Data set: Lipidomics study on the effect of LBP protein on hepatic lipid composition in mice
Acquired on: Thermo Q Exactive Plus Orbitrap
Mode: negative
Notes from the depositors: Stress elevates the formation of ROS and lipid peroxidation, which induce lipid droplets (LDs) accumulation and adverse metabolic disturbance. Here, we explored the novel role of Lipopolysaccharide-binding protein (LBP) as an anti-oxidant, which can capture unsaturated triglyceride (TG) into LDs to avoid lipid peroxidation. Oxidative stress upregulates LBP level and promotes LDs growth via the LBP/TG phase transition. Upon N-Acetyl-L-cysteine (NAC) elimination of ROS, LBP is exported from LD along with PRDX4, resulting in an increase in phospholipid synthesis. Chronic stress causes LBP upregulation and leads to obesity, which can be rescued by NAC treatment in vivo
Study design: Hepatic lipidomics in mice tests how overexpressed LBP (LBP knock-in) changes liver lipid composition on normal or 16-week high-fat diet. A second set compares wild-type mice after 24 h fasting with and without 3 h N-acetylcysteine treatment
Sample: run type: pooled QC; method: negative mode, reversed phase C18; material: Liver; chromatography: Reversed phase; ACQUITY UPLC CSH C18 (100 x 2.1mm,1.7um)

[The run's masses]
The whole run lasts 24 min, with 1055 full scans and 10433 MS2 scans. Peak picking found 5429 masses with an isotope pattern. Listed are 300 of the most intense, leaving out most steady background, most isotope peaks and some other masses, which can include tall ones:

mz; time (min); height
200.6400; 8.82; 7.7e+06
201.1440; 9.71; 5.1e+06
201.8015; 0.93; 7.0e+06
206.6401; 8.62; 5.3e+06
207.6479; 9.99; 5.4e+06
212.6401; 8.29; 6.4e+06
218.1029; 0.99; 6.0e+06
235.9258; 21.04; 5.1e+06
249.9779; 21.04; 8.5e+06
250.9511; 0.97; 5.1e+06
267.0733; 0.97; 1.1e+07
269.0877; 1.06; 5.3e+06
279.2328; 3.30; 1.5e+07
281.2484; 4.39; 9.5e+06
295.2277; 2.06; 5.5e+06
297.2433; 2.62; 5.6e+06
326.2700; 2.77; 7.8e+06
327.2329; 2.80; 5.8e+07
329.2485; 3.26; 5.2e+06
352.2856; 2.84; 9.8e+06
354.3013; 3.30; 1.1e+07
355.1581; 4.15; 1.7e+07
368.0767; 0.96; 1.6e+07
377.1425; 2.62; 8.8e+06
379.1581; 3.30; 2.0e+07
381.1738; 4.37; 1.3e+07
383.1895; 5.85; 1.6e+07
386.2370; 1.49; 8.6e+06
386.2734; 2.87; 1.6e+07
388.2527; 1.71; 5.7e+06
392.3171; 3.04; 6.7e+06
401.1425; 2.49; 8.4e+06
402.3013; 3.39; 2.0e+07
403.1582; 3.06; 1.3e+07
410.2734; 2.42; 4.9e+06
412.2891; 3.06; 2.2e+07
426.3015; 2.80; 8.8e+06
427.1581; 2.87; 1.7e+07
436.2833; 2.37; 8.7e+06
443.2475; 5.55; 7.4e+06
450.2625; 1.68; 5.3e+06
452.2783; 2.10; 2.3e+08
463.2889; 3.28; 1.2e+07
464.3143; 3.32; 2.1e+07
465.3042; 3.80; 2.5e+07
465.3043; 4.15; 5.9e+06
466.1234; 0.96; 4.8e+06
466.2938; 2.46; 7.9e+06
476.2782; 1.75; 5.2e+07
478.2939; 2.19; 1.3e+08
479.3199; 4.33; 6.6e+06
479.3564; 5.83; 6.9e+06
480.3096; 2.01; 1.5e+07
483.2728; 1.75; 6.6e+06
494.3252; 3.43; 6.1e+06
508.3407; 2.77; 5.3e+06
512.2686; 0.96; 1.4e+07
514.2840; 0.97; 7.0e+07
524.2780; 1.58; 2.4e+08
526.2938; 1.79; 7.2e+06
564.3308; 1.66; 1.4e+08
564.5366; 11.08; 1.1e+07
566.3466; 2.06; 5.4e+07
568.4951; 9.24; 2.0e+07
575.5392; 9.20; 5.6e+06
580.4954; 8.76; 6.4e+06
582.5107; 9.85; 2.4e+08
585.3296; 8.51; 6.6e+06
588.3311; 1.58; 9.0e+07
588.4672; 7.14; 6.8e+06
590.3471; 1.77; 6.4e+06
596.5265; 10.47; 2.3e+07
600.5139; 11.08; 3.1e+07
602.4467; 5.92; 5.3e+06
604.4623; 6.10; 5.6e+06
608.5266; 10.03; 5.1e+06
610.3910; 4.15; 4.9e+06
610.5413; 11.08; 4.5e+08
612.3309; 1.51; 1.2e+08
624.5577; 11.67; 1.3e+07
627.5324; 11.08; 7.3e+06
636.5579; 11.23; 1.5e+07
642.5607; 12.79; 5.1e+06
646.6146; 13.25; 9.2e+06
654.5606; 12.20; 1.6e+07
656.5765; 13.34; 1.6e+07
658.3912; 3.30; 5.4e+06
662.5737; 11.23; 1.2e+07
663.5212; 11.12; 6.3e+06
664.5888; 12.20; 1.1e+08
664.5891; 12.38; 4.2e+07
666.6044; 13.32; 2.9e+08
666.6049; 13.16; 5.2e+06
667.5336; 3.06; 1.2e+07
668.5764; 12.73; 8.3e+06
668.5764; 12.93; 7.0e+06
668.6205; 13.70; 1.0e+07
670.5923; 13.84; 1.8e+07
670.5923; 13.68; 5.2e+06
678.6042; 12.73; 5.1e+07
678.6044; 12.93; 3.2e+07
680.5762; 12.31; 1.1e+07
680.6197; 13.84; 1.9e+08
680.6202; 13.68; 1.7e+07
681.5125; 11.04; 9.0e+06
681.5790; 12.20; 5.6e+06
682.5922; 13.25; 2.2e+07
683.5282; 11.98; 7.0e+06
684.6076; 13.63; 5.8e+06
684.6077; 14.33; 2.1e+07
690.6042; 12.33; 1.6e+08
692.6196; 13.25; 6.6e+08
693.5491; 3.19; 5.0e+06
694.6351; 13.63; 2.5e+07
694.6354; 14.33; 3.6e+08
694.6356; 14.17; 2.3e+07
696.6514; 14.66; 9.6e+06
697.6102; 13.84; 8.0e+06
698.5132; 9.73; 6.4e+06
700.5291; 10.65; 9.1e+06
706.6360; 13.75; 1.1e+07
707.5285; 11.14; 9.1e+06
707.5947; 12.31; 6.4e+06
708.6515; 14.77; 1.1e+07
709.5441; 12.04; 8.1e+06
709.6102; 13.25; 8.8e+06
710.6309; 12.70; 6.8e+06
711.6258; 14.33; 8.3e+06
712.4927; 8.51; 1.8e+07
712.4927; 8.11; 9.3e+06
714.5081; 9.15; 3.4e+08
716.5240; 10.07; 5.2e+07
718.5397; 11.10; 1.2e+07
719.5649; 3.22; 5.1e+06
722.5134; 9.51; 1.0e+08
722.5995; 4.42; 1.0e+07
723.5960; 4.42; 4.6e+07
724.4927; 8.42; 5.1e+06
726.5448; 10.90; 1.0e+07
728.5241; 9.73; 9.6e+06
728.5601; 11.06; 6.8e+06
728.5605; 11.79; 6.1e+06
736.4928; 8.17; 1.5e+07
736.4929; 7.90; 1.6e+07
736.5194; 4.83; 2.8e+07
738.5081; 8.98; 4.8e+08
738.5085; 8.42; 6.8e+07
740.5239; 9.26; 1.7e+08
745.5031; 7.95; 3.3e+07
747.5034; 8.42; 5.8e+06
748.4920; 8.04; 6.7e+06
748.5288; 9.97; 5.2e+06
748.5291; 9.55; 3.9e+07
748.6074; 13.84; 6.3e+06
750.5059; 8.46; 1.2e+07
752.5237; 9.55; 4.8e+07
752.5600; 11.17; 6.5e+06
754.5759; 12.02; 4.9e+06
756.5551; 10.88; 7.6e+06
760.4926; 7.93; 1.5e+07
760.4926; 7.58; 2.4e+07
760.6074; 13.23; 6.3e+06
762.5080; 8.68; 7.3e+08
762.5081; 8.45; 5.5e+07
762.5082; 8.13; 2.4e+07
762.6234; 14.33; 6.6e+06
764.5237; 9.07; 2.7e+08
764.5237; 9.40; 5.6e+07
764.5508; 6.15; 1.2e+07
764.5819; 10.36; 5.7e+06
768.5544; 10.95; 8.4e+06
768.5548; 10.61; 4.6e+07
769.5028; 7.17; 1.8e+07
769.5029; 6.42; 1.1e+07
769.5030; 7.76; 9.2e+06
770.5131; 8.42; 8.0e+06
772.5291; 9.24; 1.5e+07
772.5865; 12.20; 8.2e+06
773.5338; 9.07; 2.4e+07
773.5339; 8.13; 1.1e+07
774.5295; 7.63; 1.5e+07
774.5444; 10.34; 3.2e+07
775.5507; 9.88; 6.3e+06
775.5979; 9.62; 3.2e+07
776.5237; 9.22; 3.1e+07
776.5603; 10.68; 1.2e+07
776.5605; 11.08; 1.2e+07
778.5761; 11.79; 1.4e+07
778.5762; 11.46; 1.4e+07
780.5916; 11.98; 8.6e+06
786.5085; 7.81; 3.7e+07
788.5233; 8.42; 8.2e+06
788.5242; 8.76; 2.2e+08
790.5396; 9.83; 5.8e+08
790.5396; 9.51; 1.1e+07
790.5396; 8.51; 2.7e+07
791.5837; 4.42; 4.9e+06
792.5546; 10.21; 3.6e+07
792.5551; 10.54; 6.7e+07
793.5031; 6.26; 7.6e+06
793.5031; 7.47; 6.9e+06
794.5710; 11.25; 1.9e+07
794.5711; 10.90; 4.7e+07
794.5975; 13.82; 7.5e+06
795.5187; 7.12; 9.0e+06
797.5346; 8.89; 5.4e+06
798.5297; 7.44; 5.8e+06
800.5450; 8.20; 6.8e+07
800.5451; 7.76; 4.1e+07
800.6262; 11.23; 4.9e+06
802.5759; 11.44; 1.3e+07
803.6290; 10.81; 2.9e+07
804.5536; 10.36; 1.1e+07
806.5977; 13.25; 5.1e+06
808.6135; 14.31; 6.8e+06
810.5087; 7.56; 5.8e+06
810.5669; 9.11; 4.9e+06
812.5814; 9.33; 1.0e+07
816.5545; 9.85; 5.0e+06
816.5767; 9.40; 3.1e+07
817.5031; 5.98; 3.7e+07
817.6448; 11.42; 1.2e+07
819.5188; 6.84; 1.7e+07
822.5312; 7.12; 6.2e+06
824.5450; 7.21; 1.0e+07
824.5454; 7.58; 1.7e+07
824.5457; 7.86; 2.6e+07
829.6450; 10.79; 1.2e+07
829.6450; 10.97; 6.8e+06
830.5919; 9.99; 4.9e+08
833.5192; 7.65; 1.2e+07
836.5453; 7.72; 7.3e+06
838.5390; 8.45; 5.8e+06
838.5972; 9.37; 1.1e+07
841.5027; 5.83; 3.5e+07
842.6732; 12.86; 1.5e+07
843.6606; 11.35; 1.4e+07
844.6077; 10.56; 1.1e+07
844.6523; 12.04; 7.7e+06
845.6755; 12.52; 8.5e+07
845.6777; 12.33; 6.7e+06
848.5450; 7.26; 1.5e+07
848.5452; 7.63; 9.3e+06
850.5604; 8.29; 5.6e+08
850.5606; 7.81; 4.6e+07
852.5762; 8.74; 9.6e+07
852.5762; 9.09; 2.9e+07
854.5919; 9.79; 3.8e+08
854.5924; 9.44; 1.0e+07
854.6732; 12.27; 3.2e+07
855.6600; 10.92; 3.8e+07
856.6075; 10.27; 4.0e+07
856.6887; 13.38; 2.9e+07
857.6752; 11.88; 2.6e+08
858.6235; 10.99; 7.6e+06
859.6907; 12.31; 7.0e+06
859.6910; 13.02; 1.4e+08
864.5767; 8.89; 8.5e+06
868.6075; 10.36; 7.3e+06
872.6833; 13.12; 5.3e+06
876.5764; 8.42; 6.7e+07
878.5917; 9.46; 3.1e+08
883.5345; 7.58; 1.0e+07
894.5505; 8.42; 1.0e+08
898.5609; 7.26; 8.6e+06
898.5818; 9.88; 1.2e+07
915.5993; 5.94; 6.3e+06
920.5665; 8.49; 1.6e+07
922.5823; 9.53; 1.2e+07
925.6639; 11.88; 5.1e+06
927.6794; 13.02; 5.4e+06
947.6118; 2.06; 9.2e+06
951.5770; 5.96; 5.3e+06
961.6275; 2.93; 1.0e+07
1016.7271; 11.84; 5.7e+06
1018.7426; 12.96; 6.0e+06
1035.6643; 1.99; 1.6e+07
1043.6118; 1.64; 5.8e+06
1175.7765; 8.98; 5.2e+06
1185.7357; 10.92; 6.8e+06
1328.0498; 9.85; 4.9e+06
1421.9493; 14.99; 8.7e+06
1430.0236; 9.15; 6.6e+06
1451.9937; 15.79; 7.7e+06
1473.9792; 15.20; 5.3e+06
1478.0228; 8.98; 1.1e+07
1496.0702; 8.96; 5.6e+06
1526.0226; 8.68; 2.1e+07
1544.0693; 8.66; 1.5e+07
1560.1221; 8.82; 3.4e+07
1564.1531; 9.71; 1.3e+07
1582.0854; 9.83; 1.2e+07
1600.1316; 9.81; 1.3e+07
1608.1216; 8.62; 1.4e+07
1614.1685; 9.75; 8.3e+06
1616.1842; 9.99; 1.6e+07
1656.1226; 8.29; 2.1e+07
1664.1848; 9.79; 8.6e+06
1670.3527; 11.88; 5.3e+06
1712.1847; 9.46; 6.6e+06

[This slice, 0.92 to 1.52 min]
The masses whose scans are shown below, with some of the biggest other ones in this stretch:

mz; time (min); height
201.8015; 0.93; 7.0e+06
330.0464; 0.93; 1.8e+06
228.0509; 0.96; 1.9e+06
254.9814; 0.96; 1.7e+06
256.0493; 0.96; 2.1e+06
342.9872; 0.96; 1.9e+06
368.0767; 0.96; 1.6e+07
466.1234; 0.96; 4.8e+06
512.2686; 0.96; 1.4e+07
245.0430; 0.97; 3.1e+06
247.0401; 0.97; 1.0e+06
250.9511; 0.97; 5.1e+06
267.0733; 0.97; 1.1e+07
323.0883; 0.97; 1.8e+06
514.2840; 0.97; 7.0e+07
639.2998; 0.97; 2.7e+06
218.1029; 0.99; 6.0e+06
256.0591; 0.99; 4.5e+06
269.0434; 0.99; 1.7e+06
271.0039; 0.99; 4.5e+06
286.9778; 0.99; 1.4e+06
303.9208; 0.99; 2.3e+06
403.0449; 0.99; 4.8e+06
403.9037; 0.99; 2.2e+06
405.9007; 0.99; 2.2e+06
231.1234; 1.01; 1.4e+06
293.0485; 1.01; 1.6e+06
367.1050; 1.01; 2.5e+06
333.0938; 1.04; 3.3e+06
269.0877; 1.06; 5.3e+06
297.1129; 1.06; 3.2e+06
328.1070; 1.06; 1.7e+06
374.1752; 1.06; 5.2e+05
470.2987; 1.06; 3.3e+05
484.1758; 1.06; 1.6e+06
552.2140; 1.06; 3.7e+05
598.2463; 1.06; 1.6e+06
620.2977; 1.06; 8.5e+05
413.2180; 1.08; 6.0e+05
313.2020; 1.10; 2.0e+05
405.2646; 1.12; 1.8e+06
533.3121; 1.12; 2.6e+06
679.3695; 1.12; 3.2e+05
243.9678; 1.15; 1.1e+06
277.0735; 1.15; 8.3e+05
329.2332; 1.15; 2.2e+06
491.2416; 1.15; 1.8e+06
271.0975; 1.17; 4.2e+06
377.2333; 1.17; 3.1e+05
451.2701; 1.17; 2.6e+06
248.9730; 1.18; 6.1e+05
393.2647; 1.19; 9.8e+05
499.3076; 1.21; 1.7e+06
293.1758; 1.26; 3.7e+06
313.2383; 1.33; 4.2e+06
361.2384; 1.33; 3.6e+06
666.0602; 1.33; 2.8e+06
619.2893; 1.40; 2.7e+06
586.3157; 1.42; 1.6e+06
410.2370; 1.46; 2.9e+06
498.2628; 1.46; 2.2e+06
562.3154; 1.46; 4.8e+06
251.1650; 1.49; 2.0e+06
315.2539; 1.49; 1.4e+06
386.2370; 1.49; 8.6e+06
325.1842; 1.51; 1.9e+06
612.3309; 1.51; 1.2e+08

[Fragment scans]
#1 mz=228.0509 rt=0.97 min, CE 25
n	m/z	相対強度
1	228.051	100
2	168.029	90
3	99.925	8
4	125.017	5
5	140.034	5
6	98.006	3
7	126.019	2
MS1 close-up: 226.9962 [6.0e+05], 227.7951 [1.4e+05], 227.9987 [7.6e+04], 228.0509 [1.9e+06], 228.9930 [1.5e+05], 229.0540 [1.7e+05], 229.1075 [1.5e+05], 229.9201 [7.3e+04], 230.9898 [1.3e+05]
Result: Fragment formulas: 168.029 C7H6NO4-, 140.034 C6H6NO3-. The ion is C9H10NO6-. Estimated probability 1.00.

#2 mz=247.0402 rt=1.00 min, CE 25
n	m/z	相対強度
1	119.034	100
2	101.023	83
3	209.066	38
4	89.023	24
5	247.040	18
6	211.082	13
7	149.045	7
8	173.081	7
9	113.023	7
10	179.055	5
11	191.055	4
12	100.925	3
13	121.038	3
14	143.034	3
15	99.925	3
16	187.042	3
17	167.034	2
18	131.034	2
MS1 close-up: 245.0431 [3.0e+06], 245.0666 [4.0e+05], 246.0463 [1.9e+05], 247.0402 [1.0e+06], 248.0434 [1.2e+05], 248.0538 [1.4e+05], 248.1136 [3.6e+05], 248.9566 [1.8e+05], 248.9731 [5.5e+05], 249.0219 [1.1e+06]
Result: C6H14O8P-; most likely C6H15O8P as [M-H]-. No structure assigned. What was isolated is the M+2 isotope of that ion. Estimated probability 0.73.

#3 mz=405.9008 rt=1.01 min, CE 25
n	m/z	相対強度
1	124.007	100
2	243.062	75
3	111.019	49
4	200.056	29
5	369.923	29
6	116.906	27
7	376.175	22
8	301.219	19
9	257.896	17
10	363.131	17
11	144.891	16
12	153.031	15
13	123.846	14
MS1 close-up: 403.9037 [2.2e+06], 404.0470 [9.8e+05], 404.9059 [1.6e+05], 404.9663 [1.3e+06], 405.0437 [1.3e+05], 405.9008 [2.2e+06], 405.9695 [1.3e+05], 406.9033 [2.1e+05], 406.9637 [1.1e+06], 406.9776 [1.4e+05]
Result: Likely inorganic or metal-containing ion. This scan alone may not settle the call. Estimated probability 0.78.

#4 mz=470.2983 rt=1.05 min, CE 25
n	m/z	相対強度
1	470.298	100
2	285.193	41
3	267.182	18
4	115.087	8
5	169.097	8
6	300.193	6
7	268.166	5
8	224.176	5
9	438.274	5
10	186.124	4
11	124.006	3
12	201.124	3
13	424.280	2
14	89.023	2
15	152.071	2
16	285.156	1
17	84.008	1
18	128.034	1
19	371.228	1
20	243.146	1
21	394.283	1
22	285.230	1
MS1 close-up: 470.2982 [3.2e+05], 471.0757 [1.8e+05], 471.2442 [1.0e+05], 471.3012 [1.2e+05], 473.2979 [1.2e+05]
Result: Fragment formulas: 285.193 C13H25N4O3-, 267.182 C13H23N4O2-. C22H40N5O6-; most likely C22H41N5O6 as [M-H]-. No structure assigned. Estimated probability 0.95. Likely class: Polypeptides.

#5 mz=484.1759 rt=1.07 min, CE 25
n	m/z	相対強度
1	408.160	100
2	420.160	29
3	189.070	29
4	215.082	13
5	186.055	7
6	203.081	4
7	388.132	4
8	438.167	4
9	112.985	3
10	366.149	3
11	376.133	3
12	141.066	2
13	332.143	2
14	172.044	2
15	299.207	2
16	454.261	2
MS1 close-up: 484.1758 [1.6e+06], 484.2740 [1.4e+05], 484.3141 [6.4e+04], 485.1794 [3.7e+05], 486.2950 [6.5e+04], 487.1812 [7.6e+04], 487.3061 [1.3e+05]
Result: Assigned product ions: 420.160 C20H26N3O5S-, 408.160 C19H26N3O5S-, 215.082 C12H11N2O2-. The ion is C21H30N3O8S-. Estimated probability 0.98. Likely class: Polypeptides.

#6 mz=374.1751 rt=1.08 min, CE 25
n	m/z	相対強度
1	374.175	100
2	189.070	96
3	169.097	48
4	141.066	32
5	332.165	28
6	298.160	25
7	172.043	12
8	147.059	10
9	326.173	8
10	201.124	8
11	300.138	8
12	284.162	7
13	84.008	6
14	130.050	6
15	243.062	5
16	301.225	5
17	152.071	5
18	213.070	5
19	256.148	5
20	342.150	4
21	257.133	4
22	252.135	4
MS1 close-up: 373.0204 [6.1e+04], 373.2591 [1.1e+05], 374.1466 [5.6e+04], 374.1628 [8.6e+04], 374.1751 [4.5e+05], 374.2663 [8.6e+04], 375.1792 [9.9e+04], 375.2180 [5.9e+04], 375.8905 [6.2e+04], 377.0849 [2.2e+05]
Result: Neutral losses: C2H2O to 332.165. Formula: undetermined. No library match.

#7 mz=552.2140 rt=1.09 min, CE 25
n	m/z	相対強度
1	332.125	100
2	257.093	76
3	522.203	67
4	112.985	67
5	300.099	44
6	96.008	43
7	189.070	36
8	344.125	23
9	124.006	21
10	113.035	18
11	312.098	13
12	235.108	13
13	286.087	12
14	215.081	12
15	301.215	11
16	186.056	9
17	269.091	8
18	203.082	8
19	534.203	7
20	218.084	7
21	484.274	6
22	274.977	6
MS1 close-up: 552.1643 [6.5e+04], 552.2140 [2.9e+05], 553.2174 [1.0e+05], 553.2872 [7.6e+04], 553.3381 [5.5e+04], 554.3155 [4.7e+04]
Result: Neutral losses: CH2O to 522.203. Formula: undetermined. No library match.

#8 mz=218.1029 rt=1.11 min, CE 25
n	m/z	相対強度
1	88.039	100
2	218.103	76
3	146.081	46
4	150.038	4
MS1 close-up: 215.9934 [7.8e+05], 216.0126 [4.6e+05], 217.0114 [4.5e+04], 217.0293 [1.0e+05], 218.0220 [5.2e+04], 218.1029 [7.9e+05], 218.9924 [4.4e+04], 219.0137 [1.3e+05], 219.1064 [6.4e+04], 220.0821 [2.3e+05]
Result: Tentative composition C9H16NO5-. This scan alone may not settle the call.

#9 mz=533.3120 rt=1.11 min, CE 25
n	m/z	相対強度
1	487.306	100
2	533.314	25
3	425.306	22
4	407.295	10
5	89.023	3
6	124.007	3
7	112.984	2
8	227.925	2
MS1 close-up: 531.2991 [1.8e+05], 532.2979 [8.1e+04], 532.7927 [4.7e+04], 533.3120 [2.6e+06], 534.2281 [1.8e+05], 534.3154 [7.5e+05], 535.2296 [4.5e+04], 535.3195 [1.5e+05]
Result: Assigned ions: 487.306 C29H43O6-, 425.306 C28H41O3-, 407.295 C28H39O2-. The ion is C30H45O8-. Estimated probability 0.99.

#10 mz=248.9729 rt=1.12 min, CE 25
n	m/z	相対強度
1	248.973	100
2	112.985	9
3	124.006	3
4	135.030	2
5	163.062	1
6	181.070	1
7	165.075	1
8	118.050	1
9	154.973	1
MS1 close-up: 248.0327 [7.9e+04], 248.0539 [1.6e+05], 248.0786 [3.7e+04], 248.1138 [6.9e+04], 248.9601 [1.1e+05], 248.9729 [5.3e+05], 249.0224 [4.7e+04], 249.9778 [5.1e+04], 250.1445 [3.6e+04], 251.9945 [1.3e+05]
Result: Formula: undetermined. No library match.

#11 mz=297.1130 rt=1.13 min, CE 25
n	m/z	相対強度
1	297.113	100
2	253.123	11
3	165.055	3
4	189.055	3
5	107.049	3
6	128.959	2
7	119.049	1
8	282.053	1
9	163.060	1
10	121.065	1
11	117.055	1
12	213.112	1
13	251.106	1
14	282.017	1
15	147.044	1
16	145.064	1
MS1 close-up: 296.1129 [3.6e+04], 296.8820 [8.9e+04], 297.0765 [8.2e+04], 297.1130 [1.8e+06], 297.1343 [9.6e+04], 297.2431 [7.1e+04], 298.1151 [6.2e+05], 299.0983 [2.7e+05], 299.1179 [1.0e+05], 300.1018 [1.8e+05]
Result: Losses: CO2 (carbon dioxide) to 253.123. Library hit: Enterolactone; C18H18O4; [M-H]-; O=C1OCC(Cc2cccc(O)c2)C1Cc1cccc(O)c1. Stereochemistry is not determined.

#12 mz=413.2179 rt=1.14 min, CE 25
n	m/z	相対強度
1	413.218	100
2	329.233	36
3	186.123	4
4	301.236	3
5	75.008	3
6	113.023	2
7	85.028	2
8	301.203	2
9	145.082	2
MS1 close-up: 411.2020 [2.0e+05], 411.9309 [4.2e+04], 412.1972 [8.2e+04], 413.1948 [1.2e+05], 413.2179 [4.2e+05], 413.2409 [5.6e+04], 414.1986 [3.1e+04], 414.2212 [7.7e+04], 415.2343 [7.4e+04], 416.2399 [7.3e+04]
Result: Tentative composition C21H33O8-. This scan alone may not settle the call. Estimated probability 0.69.

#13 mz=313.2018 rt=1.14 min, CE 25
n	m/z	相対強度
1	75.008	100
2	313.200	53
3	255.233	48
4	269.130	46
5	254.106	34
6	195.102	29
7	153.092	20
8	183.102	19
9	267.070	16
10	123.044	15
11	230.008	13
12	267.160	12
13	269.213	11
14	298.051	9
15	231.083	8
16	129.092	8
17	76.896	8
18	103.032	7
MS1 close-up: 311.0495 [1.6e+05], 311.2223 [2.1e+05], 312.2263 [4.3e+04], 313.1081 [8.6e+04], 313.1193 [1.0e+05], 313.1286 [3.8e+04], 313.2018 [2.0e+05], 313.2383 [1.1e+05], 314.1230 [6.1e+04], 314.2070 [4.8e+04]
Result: Formula: undetermined. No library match. The spectrum may be mixed.

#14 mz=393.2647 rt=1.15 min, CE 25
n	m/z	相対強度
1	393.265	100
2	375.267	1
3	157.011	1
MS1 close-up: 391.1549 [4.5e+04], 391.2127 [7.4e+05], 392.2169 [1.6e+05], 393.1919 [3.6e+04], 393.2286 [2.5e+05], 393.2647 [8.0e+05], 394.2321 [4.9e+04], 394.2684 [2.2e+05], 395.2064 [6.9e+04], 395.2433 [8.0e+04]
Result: Tentative composition C23H37O5-. This scan alone may not settle the call.

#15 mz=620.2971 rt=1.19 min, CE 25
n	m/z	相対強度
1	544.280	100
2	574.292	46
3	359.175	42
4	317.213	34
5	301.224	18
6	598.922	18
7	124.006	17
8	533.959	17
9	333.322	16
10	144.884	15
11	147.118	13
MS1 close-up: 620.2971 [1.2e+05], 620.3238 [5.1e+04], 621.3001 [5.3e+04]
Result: Neutral losses: CH2O2 to 574.292. Tentative composition C26H46N5O10S-. This scan alone may not settle the call. Estimated probability 0.78.

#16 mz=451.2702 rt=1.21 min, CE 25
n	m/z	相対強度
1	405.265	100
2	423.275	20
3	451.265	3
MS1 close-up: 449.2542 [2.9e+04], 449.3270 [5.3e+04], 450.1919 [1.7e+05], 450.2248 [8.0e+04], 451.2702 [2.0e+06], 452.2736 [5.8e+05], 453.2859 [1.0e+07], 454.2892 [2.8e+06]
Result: The ion is C25H39O7-. Estimated probability 1.00. Likely class: Steroids and steroid derivatives.

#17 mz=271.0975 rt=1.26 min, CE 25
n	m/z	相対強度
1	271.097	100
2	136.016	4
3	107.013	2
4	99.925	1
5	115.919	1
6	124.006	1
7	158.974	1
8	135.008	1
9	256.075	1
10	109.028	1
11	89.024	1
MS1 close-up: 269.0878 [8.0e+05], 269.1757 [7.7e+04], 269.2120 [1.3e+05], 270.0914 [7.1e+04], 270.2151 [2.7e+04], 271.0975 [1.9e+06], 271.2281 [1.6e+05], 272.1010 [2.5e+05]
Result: [M-H]- of C16H16O4; best candidate, uncertain: Angolensin (r), COc1ccc(C(C)C(=O)c2ccc(O)cc2O)cc1.

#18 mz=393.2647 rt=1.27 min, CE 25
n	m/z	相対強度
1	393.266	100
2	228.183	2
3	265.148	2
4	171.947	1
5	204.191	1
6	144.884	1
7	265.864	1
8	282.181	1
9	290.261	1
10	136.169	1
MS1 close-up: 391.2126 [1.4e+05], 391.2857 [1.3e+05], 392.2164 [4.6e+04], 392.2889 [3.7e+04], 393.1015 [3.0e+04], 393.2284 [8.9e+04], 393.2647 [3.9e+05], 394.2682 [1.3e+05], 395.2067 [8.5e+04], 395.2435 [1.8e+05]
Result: Tentative composition C23H37O5-. This scan alone may not settle the call.

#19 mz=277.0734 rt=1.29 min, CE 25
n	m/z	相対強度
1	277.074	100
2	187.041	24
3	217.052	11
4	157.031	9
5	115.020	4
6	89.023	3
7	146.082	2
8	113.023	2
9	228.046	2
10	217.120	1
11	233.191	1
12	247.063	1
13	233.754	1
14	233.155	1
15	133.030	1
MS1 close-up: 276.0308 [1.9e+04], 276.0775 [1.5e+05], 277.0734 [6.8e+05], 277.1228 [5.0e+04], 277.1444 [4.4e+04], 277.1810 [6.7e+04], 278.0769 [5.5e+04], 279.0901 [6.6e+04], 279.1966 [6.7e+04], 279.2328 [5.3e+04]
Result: Neutral losses: C2H4O2 to 217.052, C6H10O5 to 115.020. Formula: undetermined. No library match.

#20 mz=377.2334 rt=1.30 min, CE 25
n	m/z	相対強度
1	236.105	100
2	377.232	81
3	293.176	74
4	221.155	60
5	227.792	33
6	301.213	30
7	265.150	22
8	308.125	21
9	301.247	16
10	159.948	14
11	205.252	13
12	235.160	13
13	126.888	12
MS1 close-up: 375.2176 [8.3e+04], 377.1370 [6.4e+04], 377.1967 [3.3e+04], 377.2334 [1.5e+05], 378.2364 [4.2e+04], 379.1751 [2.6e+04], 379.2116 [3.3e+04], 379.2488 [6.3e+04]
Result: Tentative composition C22H33O5-. This scan alone may not settle the call. Estimated probability 0.73.

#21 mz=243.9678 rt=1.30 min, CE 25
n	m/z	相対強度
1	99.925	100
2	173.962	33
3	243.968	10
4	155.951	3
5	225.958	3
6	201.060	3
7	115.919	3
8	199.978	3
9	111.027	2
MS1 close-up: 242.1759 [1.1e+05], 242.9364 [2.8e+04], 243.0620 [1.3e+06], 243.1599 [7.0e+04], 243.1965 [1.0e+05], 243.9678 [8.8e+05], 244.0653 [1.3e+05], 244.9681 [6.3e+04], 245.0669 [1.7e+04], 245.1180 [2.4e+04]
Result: Likely inorganic or metal-containing ion. Estimated probability 0.80.

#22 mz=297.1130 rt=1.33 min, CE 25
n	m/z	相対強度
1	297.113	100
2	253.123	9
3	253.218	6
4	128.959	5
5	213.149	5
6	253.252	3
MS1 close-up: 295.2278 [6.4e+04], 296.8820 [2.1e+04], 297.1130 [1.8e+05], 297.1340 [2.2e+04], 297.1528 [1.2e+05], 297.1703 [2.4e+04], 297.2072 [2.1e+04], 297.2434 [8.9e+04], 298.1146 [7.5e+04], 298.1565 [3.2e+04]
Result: Neutral losses: CO2 to 253.123. Tentative composition C18H17O4-. This scan alone may not settle the call. The spectrum may be mixed.

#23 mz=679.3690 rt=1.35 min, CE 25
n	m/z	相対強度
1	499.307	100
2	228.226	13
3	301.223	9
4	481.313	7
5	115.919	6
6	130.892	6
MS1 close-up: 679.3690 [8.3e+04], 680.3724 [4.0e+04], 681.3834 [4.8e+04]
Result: The ion is C36H55O12-. This scan alone may not settle the call. Estimated probability 0.96.

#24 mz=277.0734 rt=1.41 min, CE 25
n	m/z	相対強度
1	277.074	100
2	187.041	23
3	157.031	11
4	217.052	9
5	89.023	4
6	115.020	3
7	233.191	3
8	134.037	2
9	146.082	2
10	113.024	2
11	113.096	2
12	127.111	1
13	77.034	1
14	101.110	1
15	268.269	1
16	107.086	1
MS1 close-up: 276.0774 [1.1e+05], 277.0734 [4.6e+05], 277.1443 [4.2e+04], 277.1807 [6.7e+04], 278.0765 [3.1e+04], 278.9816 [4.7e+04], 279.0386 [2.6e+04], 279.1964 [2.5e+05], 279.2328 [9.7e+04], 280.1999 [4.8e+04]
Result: Neutral losses: C2H4O2 to 217.052, C6H10O5 to 115.020. Formula: undetermined. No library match.

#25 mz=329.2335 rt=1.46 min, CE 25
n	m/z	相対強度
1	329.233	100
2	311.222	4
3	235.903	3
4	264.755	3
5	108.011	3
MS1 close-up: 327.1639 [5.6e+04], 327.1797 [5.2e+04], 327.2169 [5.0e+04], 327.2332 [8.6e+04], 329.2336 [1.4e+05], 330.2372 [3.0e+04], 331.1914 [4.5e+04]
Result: Neutral losses: H2O to 311.222. C18H33O5-; most likely C18H34O5 as [M-H]-. No structure assigned.

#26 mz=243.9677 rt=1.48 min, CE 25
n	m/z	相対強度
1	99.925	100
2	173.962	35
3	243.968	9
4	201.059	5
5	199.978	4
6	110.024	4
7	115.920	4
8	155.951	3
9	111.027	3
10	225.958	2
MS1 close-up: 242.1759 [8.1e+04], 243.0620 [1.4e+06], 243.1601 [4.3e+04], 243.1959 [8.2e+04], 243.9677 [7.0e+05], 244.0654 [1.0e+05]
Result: Likely inorganic or metal-containing ion. Estimated probability 0.80.

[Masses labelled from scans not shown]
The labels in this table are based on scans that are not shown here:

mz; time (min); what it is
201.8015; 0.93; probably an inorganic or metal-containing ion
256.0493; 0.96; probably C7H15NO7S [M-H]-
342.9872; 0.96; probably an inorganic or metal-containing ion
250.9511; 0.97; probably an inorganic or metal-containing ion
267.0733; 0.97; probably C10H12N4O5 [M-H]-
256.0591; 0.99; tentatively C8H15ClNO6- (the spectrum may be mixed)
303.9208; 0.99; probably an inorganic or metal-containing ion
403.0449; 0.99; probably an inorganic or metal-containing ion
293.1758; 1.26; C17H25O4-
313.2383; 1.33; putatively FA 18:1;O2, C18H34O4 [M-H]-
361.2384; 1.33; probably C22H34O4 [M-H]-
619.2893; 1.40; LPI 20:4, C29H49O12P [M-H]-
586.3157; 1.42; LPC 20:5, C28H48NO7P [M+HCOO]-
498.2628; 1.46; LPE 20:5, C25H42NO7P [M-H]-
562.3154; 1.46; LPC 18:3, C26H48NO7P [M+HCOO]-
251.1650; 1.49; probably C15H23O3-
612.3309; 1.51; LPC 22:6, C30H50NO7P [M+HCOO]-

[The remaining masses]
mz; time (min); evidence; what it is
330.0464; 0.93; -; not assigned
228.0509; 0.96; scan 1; C9H10NO6-
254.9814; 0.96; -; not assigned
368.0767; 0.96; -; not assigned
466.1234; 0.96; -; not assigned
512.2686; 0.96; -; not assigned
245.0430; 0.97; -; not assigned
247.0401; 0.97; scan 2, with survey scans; probably an isotope peak of 245.0430
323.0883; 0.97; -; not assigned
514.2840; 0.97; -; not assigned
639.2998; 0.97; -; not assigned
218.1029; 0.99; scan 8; tentatively C9H16NO5-
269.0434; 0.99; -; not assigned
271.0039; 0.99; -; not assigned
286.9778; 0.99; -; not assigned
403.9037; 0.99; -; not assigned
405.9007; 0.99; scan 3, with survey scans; probably an isotope peak of 403.9037
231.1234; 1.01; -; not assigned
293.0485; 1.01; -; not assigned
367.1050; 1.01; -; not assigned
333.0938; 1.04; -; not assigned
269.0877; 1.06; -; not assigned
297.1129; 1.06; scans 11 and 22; putatively Enterolactone, C18H18O4 [M-H]-
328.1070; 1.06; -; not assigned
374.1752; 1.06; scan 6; not assigned
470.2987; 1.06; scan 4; probably C22H41N5O6 [M-H]-
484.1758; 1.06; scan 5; C21H30N3O8S-
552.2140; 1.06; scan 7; not assigned
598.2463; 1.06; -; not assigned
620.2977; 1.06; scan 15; tentatively C26H46N5O10S-
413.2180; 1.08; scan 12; tentatively C21H33O8-
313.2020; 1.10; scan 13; not assigned
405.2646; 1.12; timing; probably an in-source fragment of the molecule that gives 451.2701 (C25H39O7-)
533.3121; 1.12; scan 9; C30H45O8-
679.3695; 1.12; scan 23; probably C36H55O12-
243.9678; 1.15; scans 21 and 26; probably an inorganic or metal-containing ion
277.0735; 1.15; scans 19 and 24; not assigned
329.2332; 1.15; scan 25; probably C18H34O5 [M-H]-
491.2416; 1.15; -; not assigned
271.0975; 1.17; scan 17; tentatively Angolensin (r), C16H16O4 [M-H]-
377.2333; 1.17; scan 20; tentatively C22H33O5-
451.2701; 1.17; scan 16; C25H39O7-
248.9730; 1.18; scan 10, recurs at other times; not assigned (perhaps background, or a peak's tail)
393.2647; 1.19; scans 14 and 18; tentatively C23H37O5-
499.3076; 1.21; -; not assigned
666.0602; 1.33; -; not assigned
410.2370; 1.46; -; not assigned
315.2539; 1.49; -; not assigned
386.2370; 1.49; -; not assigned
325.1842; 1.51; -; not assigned